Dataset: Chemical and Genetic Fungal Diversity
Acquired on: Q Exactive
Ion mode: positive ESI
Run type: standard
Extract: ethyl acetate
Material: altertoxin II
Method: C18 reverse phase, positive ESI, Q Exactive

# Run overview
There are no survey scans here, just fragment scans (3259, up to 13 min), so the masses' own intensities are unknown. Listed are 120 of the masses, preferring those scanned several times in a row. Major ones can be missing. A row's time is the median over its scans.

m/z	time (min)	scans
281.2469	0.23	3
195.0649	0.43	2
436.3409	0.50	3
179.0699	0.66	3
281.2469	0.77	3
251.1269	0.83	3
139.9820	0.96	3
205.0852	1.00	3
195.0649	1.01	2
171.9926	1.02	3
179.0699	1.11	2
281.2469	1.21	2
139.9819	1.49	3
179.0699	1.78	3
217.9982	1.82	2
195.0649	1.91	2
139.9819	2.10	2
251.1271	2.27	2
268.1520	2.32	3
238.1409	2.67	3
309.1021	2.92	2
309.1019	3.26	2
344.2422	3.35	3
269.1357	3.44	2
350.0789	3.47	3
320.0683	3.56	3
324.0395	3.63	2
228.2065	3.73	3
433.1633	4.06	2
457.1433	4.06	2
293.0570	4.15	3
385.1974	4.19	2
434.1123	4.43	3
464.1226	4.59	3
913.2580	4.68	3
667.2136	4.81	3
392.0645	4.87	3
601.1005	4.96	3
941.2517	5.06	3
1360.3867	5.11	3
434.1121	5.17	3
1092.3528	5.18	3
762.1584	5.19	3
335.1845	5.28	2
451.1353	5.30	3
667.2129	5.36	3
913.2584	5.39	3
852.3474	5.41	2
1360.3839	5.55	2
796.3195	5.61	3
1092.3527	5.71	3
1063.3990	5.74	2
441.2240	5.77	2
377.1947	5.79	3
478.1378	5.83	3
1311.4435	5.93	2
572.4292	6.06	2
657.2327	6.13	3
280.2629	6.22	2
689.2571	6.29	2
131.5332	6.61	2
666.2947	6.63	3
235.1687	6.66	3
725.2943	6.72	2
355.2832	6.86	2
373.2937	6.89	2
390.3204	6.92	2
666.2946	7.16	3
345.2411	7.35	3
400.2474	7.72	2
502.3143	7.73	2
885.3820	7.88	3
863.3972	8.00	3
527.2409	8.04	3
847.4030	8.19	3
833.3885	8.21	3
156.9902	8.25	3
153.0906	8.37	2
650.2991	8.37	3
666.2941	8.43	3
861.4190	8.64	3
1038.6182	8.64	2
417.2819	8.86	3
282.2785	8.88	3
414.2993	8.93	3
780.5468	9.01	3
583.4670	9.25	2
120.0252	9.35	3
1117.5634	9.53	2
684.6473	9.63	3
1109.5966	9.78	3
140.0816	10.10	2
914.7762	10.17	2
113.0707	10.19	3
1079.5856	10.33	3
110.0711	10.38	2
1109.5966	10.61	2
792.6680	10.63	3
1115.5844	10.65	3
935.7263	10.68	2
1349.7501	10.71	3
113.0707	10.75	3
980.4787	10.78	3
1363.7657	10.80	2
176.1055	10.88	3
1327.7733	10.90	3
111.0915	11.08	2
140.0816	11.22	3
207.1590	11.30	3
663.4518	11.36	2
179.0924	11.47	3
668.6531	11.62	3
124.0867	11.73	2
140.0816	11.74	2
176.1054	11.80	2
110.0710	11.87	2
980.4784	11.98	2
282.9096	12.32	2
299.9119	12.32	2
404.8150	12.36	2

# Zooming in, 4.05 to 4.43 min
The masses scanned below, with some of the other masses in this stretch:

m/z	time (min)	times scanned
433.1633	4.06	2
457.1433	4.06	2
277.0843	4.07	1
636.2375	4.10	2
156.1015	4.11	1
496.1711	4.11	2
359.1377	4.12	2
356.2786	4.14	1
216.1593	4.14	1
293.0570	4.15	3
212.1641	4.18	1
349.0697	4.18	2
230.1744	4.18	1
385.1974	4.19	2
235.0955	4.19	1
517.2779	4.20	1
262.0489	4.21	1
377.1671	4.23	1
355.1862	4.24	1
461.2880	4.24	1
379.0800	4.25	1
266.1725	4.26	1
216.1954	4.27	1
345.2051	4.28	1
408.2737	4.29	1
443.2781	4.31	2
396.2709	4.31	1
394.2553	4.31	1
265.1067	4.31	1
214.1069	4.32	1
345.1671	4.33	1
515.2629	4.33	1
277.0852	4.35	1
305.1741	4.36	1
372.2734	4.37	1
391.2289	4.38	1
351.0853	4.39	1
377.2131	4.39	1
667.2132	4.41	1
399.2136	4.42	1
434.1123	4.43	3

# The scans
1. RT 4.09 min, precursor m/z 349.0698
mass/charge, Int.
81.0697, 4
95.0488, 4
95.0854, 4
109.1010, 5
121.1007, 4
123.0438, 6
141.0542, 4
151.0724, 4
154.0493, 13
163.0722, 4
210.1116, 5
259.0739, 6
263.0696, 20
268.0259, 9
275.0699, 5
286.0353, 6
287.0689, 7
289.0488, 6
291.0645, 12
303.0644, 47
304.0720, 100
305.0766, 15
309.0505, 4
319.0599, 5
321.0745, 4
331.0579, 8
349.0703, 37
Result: Likely formula C20H12O6 ([M+H]+, ion C20H13O6+). Estimated probability 0.90.
Peak formulas, by exact mass:
m/z 259.0739 C18H11O2+ loss of C2H2O4
m/z 263.0696 C17H11O3+ loss of C3H2O3
m/z 275.0699 C18H11O3+ loss of C2H2O3
m/z 287.0689 C19H11O3+ loss of CH2O3
m/z 291.0645 C18H11O4+ loss of C2H2O2
m/z 303.0644 C19H11O4+ loss of CH2O2
m/z 304.0720 C19H12O4+•
m/z 319.0599 C19H11O5+ loss of CH2O
m/z 331.0579 C20H11O5+ loss of H2O
m/z 349.0703 C20H13O6+ (precursor)

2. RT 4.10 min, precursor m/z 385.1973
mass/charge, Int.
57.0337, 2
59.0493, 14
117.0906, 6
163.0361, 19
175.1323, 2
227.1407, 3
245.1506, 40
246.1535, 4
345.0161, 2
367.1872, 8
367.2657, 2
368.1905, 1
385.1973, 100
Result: Likely formula C21H30O5 ([M+Na]+, ion C21H30NaO5+). Estimated probability 0.90.
Ranked candidates for C21H30O5 [M+Na]+:
CC1CC(=O)C2=C(O1)OC1(C)CCC3(O)C(C)(C)CCC(=O)C3(C)C1C2 0.06
Talarolutin A, CC1CC(=O)C2=C(O1)OC1(C)CCC3C(C)(C)C(O)CC(=O)C3(C)C1C2 0.03
CC(C=O)=CCCC(C)C1=CCC(C)(O)C1CC1=C(O)CCC(O)C1=O 0.03
not listed 0.88
Peak formulas, by exact mass:
m/z 59.0493 C3H7O+
m/z 117.0906 C6H13O2+
m/z 163.0361 C7H8NaO3+
m/z 175.1323 C9H19O3+
m/z 227.1407 C14H20NaO+
m/z 245.1506 C14H22NaO2+
m/z 367.1872 C21H28NaO4+ loss of H2O
m/z 385.1973 C21H30NaO5+ (precursor)

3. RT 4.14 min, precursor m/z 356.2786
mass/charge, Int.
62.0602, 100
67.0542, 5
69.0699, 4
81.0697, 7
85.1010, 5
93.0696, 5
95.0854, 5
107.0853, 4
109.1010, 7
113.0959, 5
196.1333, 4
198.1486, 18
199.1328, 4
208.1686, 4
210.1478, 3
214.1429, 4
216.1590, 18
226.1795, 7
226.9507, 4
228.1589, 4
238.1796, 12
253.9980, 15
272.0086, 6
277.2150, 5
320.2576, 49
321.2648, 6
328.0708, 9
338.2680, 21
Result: Likely formula C20H37NO4 ([M+H]+, ion C20H38NO4+). Estimated probability 0.89. Class: Organonitrogen compounds.
Peak formulas, by exact mass:
m/z 62.0602 C2H8NO+
m/z 67.0542 C5H7+
m/z 69.0699 C5H9+
m/z 81.0697 C6H9+
m/z 85.1010 C6H13+
m/z 93.0696 C7H9+
m/z 95.0854 C7H11+
m/z 107.0853 C8H11+
m/z 109.1010 C8H13+
m/z 113.0959 C7H13O+
m/z 198.1486 C11H20NO2+
m/z 199.1328 C11H19O3+
m/z 208.1686 C13H22NO+
m/z 216.1590 C11H22NO3+
m/z 226.1795 C13H24NO2+
m/z 238.1796 C14H24NO2+
m/z 277.2150 C18H29O2+
m/z 320.2576 C20H34NO2+ loss of 2 H2O
m/z 338.2680 C20H36NO3+ loss of H2O

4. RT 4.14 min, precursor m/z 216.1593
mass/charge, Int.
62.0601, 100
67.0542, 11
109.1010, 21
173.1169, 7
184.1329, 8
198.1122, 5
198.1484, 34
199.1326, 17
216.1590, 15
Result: Ion formula C11H22NO3+; adduct and structure open. Estimated probability 1.00.
Peak formulas, by exact mass:
m/z 62.0601 C2H8NO+
m/z 67.0542 C5H7+
m/z 109.1010 C8H13+
m/z 173.1169 C9H17O3+ loss of C2H5N
m/z 184.1329 C10H18NO2+ loss of CH4O
m/z 198.1484 C11H20NO2+ loss of H2O
m/z 199.1326 C11H19O3+ loss of NH3
m/z 216.1590 C11H22NO3+ (precursor)

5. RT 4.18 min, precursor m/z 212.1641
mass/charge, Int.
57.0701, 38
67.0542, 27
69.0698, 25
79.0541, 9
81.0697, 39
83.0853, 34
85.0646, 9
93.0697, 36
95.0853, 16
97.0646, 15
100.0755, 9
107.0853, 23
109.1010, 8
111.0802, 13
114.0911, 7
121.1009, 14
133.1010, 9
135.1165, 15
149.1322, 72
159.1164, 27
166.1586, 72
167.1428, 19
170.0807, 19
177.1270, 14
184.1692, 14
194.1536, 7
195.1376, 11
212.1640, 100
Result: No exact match. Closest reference: Dodecanedioic acid, O=C(O)CCCCCCCCCCC(=O)O ([M+H-H2O]+ 213.1485), shifted by -0.9840 (+HN -O). That gives C12H22NO2+. The scaffold is a hypothesis.
Peak formulas, by exact mass:
m/z 57.0701 C4H9+
m/z 67.0542 C5H7+
m/z 69.0698 C5H9+
m/z 79.0541 C6H7+
m/z 81.0697 C6H9+
m/z 83.0853 C6H11+
m/z 85.0646 C5H9O+
m/z 93.0697 C7H9+
m/z 95.0853 C7H11+
m/z 97.0646 C6H9O+
m/z 107.0853 C8H11+
m/z 109.1010 C8H13+
m/z 111.0802 C7H11O+
m/z 114.0911 C6H12NO+ loss of C6H10O
m/z 121.1009 C9H13+ loss of C3H9NO2
m/z 133.1010 C10H13+
m/z 135.1165 C10H15+ loss of C2H7NO2
m/z 149.1322 C11H17+ loss of CH5NO2
m/z 159.1164 C12H15+ loss of 2 H2O + NH3
m/z 166.1586 C11H20N+ loss of CH2O2
m/z 167.1428 C11H19O+ loss of CH3NO
m/z 212.1640 C12H22NO2+ (precursor)

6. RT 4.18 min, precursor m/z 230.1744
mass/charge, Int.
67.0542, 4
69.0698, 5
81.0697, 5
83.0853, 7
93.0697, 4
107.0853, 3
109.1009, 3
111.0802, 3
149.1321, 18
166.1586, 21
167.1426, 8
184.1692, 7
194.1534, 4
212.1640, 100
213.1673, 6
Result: Likely formula C12H23NO3 ([M+H]+, ion C12H24NO3+). Estimated probability 0.98.
Ranked candidates for C12H23NO3 [M+H]+:
12-amino-12-oxododecanoic acid, NC(=O)CCCCCCCCCCC(=O)O (in silico) 0.21
not listed 0.79
Peak formulas, by exact mass:
m/z 69.0698 C5H9+
m/z 81.0697 C6H9+
m/z 83.0853 C6H11+
m/z 93.0697 C7H9+
m/z 149.1321 C11H17+
m/z 166.1586 C11H20N+ loss of CH2O2 + H2O
m/z 167.1426 C11H19O+ loss of CH5NO2
m/z 184.1692 C11H22NO+ loss of CH2O2
m/z 212.1640 C12H22NO2+ loss of H2O

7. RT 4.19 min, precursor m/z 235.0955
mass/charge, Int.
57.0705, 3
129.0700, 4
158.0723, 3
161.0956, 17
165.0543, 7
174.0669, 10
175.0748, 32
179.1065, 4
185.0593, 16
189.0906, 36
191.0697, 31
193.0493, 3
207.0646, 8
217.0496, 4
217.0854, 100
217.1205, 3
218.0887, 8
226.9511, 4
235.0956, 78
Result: Likely formula C13H14O4 ([M+H]+, ion C13H15O4+). Estimated probability 0.84.
Peak formulas, by exact mass:
m/z 161.0956 C11H13O+ loss of C2H2O3
m/z 165.0543 C9H9O3+ loss of C4H6O
m/z 175.0748 C11H11O2+ loss of C2H4O2
m/z 179.1065 C11H15O2+ loss of C2O2
m/z 185.0593 C12H9O2+
m/z 189.0906 C12H13O2+ loss of CH2O2
m/z 191.0697 C11H11O3+ loss of C2H4O
m/z 207.0646 C11H11O4+ loss of C2H4
m/z 217.0854 C13H13O3+ loss of H2O
m/z 235.0956 C13H15O4+ (precursor)

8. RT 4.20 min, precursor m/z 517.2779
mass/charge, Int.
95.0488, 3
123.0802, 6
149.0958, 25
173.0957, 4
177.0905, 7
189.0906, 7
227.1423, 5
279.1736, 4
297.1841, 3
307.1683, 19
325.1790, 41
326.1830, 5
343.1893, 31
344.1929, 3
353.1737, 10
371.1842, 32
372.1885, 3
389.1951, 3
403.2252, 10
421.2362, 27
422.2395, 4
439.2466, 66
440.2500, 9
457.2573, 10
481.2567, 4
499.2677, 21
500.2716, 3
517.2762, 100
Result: Ion formula C29H41O8+; adduct and structure open. Estimated probability 0.97.
Peak formulas, by exact mass:
m/z 95.0488 C6H7O+
m/z 123.0802 C8H11O+
m/z 149.0958 C10H13O+
m/z 173.0957 C12H13O+
m/z 177.0905 C11H13O2+
m/z 189.0906 C12H13O2+
m/z 227.1423 C16H19O+
m/z 279.1736 C20H23O+
m/z 297.1841 C20H25O2+
m/z 307.1683 C21H23O2+
m/z 325.1790 C21H25O3+
m/z 343.1893 C21H27O4+
m/z 353.1737 C22H25O4+
m/z 371.1842 C22H27O5+
m/z 389.1951 C22H29O6+
m/z 403.2252 C27H31O3+
m/z 421.2362 C27H33O4+
m/z 439.2466 C27H35O5+ loss of C2H6O3
m/z 457.2573 C27H37O6+ loss of C2H4O2
m/z 481.2567 C29H37O6+ loss of 2 H2O
m/z 499.2677 C29H39O7+ loss of H2O
m/z 517.2762 C29H41O8+ (precursor)

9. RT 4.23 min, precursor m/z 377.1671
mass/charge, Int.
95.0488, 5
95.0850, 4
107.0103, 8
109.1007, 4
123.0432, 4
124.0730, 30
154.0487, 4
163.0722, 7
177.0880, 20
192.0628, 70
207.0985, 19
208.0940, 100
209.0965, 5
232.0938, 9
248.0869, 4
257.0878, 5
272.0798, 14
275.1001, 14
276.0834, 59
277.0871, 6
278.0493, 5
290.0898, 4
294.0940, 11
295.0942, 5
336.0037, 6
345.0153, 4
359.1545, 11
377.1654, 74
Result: Likely formula C17H26N2O6 ([M+Na]+, ion C17H26N2NaO6+). Estimated probability 0.86.
Peak formulas, by exact mass:
m/z 95.0488 C6H7O+
m/z 107.0103 C4H4NaO2+
m/z 124.0730 C5H11NNaO+
m/z 163.0722 C8H12NaO2+
m/z 177.0880 C9H14NaO2+
m/z 192.0628 C8H11NNaO3+
m/z 207.0985 C10H16NaO3+
m/z 208.0940 C9H15NNaO3+
m/z 232.0938 C11H15NNaO3+
m/z 275.1001 C12H16N2NaO4+
m/z 276.0834 C12H15NNaO5+
m/z 294.0940 C12H17NNaO6+ loss of C5H9N
m/z 377.1654 C17H26N2NaO6+ (precursor)

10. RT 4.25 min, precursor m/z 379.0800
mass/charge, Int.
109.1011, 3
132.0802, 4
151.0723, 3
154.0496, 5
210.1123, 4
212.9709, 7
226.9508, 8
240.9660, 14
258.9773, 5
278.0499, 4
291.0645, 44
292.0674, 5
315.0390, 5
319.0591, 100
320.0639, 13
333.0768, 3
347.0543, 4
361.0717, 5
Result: Likely formula C21H14O7 ([M+H]+, ion C21H15O7+). Estimated probability 0.84.
Peak formulas, by exact mass:
m/z 291.0645 C18H11O4+ loss of C3H4O3
m/z 319.0591 C19H11O5+ loss of C2H4O2

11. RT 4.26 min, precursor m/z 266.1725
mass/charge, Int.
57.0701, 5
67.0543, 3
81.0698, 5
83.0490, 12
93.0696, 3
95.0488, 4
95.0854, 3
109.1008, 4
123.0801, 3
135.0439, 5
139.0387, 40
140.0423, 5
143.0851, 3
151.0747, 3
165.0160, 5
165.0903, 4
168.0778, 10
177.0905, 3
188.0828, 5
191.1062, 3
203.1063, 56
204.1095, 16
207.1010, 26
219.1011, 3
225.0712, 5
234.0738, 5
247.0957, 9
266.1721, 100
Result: Tentative composition C13H25NNaO3+. Another ion of the same compound would help confirm this.

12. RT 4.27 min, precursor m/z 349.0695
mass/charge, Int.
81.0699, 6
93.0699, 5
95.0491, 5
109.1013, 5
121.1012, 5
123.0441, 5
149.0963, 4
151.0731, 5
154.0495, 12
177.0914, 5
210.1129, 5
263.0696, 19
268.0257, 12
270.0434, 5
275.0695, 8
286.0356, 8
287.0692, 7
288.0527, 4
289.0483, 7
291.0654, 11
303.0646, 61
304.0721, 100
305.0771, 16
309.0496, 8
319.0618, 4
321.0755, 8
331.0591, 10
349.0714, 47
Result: Likely formula C20H12O6 ([M+H]+, ion C20H13O6+). Estimated probability 0.89.
Peak formulas, by exact mass:
m/z 263.0696 C17H11O3+ loss of C3H2O3
m/z 275.0695 C18H11O3+ loss of C2H2O3
m/z 287.0692 C19H11O3+ loss of CH2O3
m/z 291.0654 C18H11O4+ loss of C2H2O2
m/z 303.0646 C19H11O4+ loss of CH2O2
m/z 304.0721 C19H12O4+•
m/z 321.0755 C19H13O5+ loss of CO
m/z 331.0591 C20H11O5+ loss of H2O
m/z 349.0714 C20H13O6+ (precursor)

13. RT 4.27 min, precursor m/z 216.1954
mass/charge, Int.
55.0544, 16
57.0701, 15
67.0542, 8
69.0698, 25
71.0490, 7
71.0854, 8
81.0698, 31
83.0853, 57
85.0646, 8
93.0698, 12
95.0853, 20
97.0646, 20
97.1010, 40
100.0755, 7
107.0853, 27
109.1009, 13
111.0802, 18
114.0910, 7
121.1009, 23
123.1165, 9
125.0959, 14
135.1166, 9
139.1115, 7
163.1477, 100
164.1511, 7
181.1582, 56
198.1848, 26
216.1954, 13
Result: Ion formula C12H26NO2+; adduct and structure open. Estimated probability 1.00. Class: Fatty Acyls.
Peak formulas, by exact mass:
m/z 55.0544 C4H7+
m/z 57.0701 C4H9+
m/z 67.0542 C5H7+
m/z 69.0698 C5H9+
m/z 71.0490 C4H7O+
m/z 71.0854 C5H11+
m/z 81.0698 C6H9+
m/z 83.0853 C6H11+
m/z 85.0646 C5H9O+
m/z 93.0698 C7H9+
m/z 95.0853 C7H11+
m/z 97.0646 C6H9O+
m/z 97.1010 C7H13+
m/z 100.0755 C5H10NO+
m/z 107.0853 C8H11+
m/z 109.1009 C8H13+
m/z 111.0802 C7H11O+
m/z 114.0910 C6H12NO+
m/z 121.1009 C9H13+
m/z 123.1165 C9H15+
m/z 135.1166 C10H15+
m/z 139.1115 C9H15O+
m/z 163.1477 C12H19+ loss of 2 H2O + NH3
m/z 181.1582 C12H21O+ loss of H2O + NH3
m/z 198.1848 C12H24NO+ loss of H2O
m/z 216.1954 C12H26NO2+ (precursor)

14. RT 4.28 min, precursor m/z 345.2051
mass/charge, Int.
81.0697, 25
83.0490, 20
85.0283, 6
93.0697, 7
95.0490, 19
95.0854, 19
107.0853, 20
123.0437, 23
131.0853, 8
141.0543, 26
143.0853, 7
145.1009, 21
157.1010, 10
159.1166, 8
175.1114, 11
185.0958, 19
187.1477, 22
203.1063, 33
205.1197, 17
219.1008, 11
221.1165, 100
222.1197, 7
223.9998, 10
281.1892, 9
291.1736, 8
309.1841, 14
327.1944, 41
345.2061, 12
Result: Ion formula C21H29O4+; adduct and structure open. Estimated probability 1.00.
Peak formulas, by exact mass:
m/z 81.0697 C6H9+
m/z 83.0490 C5H7O+
m/z 85.0283 C4H5O2+
m/z 93.0697 C7H9+
m/z 95.0490 C6H7O+
m/z 95.0854 C7H11+
m/z 107.0853 C8H11+
m/z 123.0437 C7H7O2+
m/z 131.0853 C10H11+
m/z 141.0543 C7H9O3+
m/z 143.0853 C11H11+
m/z 145.1009 C11H13+
m/z 157.1010 C12H13+
m/z 159.1166 C12H15+
m/z 175.1114 C12H15O+
m/z 185.0958 C13H13O+
m/z 187.1477 C14H19+
m/z 203.1063 C13H15O2+
m/z 219.1008 C13H15O3+
m/z 221.1165 C13H17O3+
m/z 281.1892 C20H25O+ loss of CH2O2 + H2O
m/z 291.1736 C21H23O+ loss of 3 H2O
m/z 309.1841 C21H25O2+ loss of 2 H2O
m/z 327.1944 C21H27O3+ loss of H2O
m/z 345.2061 C21H29O4+ (precursor)

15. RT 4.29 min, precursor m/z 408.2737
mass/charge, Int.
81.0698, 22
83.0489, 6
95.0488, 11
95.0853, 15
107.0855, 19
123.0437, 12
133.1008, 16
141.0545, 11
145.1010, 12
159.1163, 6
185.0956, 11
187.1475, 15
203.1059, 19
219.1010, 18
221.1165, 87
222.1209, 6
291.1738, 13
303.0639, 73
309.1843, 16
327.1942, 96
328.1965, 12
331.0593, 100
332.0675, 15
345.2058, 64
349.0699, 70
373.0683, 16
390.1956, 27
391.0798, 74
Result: Likely formula C23H34O5 ([M+NH4]+, ion C23H38NO5+). Estimated probability 0.99.
Peak formulas, by exact mass:
m/z 81.0698 C6H9+
m/z 83.0489 C5H7O+
m/z 95.0488 C6H7O+
m/z 95.0853 C7H11+
m/z 107.0855 C8H11+
m/z 123.0437 C7H7O2+
m/z 133.1008 C10H13+
m/z 141.0545 C7H9O3+
m/z 145.1010 C11H13+
m/z 159.1163 C12H15+
m/z 185.0956 C13H13O+
m/z 187.1475 C14H19+
m/z 203.1059 C13H15O2+
m/z 219.1010 C13H15O3+
m/z 221.1165 C13H17O3+
m/z 291.1738 C21H23O+
m/z 309.1843 C21H25O2+
m/z 327.1942 C21H27O3+
m/z 345.2058 C21H29O4+

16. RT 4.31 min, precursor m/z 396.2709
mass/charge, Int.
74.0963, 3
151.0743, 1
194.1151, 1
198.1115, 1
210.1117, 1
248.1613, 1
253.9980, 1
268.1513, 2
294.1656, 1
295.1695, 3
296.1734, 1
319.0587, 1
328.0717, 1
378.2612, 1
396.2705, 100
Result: Tentative composition C20H39NNaO5+. Estimated probability 0.61.
Peak formulas, by exact mass:
m/z 74.0963 C4H12N+
m/z 151.0743 C9H11O2+
m/z 194.1151 C9H17NNaO2+
m/z 198.1115 C10H16NO3+
m/z 210.1117 C11H16NO3+
m/z 248.1613 C13H23NNaO2+
m/z 268.1513 C12H23NNaO4+
m/z 378.2612 C20H37NNaO4+ loss of H2O
m/z 396.2705 C20H39NNaO5+ (precursor)

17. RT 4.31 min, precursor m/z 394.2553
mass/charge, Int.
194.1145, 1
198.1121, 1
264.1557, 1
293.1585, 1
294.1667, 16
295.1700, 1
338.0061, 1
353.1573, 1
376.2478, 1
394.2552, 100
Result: Likely formula C20H37NO5 ([M+Na]+, ion C20H37NNaO5+). Estimated probability 0.84.
Peak formulas, by exact mass:
m/z 198.1121 C10H16NO3+
m/z 264.1557 C13H23NNaO3+
m/z 294.1667 C14H25NNaO4+
m/z 394.2552 C20H37NNaO5+ (precursor)

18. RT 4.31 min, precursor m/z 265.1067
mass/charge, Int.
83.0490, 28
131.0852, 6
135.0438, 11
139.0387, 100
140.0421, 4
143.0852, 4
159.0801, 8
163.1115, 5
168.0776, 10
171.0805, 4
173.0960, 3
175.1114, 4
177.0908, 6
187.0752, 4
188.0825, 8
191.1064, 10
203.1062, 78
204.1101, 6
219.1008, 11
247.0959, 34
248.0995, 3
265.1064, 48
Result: Ion formula C14H17O5+; adduct and structure open. Estimated probability 1.00.
Peak formulas, by exact mass:
m/z 83.0490 C5H7O+
m/z 131.0852 C10H11+
m/z 135.0438 C8H7O2+
m/z 139.0387 C7H7O3+
m/z 143.0852 C11H11+
m/z 159.0801 C11H11O+
m/z 163.1115 C11H15O+
m/z 168.0776 C9H12O3+•
m/z 177.0908 C11H13O2+ loss of C3H4O3
m/z 191.1064 C12H15O2+ loss of C2H2O3
m/z 203.1062 C13H15O2+ loss of CH2O3
m/z 219.1008 C13H15O3+ loss of CH2O2
m/z 247.0959 C14H15O4+ loss of H2O
m/z 265.1064 C14H17O5+ (precursor)

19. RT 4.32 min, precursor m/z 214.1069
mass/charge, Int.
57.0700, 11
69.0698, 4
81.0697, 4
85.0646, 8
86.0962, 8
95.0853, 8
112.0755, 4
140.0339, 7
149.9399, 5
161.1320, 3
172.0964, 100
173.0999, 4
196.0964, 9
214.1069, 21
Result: Ion formula C10H16NO4+; adduct and structure open. Estimated probability 1.00.
Peak formulas, by exact mass:
m/z 57.0700 C4H9+
m/z 69.0698 C5H9+
m/z 81.0697 C6H9+
m/z 85.0646 C5H9O+
m/z 86.0962 C5H12N+
m/z 95.0853 C7H11+
m/z 112.0755 C6H10NO+
m/z 140.0339 C6H6NO3+ loss of C4H10O
m/z 172.0964 C8H14NO3+ loss of C2H2O
m/z 196.0964 C10H14NO3+ loss of H2O
m/z 214.1069 C10H16NO4+ (precursor)

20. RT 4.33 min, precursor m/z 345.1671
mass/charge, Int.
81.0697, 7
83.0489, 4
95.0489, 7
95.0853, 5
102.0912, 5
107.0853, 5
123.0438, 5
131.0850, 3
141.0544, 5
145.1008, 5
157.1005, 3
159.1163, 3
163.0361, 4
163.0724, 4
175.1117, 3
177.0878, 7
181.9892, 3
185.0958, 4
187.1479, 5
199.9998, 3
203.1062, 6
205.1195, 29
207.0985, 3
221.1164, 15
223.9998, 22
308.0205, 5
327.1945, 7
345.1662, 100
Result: Small ions: 159.1163 C12H15+, 157.1005 C12H13+, 145.1008 C11H13+, 141.0544 C7H9O3+, 131.0850 C10H11+, 123.0438 C7H7O2+, 107.0853 C8H11+, 102.0912 C5H12NO+, 95.0853 C7H11+, 95.0489 C6H7O+, 83.0489 C5H7O+, 81.0697 C6H9+. Formula: undetermined. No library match.

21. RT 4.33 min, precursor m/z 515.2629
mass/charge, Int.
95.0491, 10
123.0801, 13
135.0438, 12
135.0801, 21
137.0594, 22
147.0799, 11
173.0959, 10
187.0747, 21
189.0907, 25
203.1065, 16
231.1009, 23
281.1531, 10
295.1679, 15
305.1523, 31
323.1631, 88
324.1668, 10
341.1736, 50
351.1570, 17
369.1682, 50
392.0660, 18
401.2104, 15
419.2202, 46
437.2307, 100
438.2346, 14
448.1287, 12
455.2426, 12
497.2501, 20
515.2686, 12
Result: Ion formula C29H39O8+; adduct and structure open. Estimated probability 0.97.
Peak formulas, by exact mass:
m/z 95.0491 C6H7O+
m/z 123.0801 C8H11O+
m/z 135.0438 C8H7O2+
m/z 135.0801 C9H11O+
m/z 137.0594 C8H9O2+
m/z 147.0799 C10H11O+
m/z 173.0959 C12H13O+
m/z 187.0747 C12H11O2+
m/z 189.0907 C12H13O2+
m/z 203.1065 C13H15O2+
m/z 231.1009 C14H15O3+
m/z 281.1531 C19H21O2+
m/z 295.1679 C20H23O2+
m/z 305.1523 C21H21O2+
m/z 323.1631 C21H23O3+
m/z 341.1736 C21H25O4+
m/z 351.1570 C22H23O4+
m/z 369.1682 C22H25O5+
m/z 401.2104 C27H29O3+
m/z 419.2202 C27H31O4+
m/z 437.2307 C27H33O5+ loss of C2H6O3
m/z 455.2426 C27H35O6+ loss of C2H4O2
m/z 497.2501 C29H37O7+ loss of H2O
m/z 515.2686 C29H39O8+ (precursor)

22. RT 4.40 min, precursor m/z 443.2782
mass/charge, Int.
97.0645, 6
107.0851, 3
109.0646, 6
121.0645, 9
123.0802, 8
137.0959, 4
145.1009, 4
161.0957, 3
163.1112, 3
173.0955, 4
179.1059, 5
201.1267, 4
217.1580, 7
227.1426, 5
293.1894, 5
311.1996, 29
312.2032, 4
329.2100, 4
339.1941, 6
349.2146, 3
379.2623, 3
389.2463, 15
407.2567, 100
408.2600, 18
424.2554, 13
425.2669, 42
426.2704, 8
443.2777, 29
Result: Ion formula C27H39O5+; adduct and structure open. Estimated probability 1.00.
Peak formulas, by exact mass:
m/z 97.0645 C6H9O+
m/z 109.0646 C7H9O+
m/z 121.0645 C8H9O+
m/z 123.0802 C8H11O+
m/z 179.1059 C11H15O2+
m/z 201.1267 C14H17O+
m/z 217.1580 C15H21O+
m/z 227.1426 C16H19O+
m/z 293.1894 C21H25O+
m/z 311.1996 C21H27O2+
m/z 339.1941 C22H27O3+
m/z 389.2463 C27H33O2+ loss of 3 H2O
m/z 407.2567 C27H35O3+ loss of 2 H2O
m/z 425.2669 C27H37O4+ loss of H2O
m/z 443.2777 C27H39O5+ (precursor)

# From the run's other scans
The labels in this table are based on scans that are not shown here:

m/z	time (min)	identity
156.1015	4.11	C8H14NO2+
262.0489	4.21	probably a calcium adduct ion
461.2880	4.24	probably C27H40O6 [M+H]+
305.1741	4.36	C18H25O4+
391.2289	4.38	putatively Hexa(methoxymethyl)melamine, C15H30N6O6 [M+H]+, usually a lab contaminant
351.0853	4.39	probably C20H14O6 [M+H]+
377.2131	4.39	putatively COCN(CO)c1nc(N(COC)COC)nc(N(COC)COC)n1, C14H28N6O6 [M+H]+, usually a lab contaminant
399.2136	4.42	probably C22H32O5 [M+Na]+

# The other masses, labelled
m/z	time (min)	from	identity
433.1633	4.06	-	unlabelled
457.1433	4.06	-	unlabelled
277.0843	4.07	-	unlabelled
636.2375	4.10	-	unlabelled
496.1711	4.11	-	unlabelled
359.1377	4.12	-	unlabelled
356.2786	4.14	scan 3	probably C20H37NO4 [M+H]+
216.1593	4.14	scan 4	C11H22NO3+
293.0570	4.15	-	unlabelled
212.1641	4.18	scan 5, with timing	probably [M+H-H2O]+ of the molecule that gives 230.1744 (C12H23NO3)
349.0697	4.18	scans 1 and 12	probably C20H12O6 [M+H]+
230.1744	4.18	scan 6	probably C12H23NO3 [M+H]+
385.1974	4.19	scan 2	probably C21H30O5 [M+Na]+
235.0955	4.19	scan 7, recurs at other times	probably C13H14O4 [M+H]+ (perhaps background, or a peak's tail)
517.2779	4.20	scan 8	C29H41O8+
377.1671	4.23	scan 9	probably C17H26N2O6 [M+Na]+
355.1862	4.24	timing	probably [M+H]+ of the molecule that gives 377.1671 (C17H26N2O6)
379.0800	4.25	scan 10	probably C21H14O7 [M+H]+
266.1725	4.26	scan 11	tentatively C13H25NNaO3+
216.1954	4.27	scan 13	C12H26NO2+
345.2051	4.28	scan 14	C21H29O4+
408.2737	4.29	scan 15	probably C23H34O5 [M+NH4]+
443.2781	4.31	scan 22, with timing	probably [M+H-H2O]+ of the molecule that gives 461.2880 (C27H40O6)
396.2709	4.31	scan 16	tentatively C20H39NNaO5+
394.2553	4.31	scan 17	probably C20H37NO5 [M+Na]+
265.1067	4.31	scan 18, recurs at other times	C14H17O5+ (perhaps background, or a peak's tail)
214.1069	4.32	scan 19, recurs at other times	C10H16NO4+ (perhaps background, or a peak's tail)
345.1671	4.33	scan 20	unlabelled
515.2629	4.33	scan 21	C29H39O8+
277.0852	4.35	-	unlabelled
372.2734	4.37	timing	probably [M+H]+ of the molecule that gives 394.2553 (C20H37NO5)
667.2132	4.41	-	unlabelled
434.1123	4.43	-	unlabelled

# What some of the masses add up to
- At 4.18 min, 2 masses probably come from one molecule, C12H23NO3: 230.1744 [M+H]+ and 212.1641 [M+H-H2O]+.
- At 4.23 min, 2 masses probably come from one molecule, C17H26N2O6: 377.1671 [M+Na]+ and 355.1862 [M+H]+.
- At 4.24 min, 2 masses probably come from one molecule, C27H40O6: 461.2880 [M+H]+ and 443.2781 [M+H-H2O]+.
- At 4.31 min, 2 masses probably come from one molecule, C20H37NO5: 394.2553 [M+Na]+ and 372.2734 [M+H]+.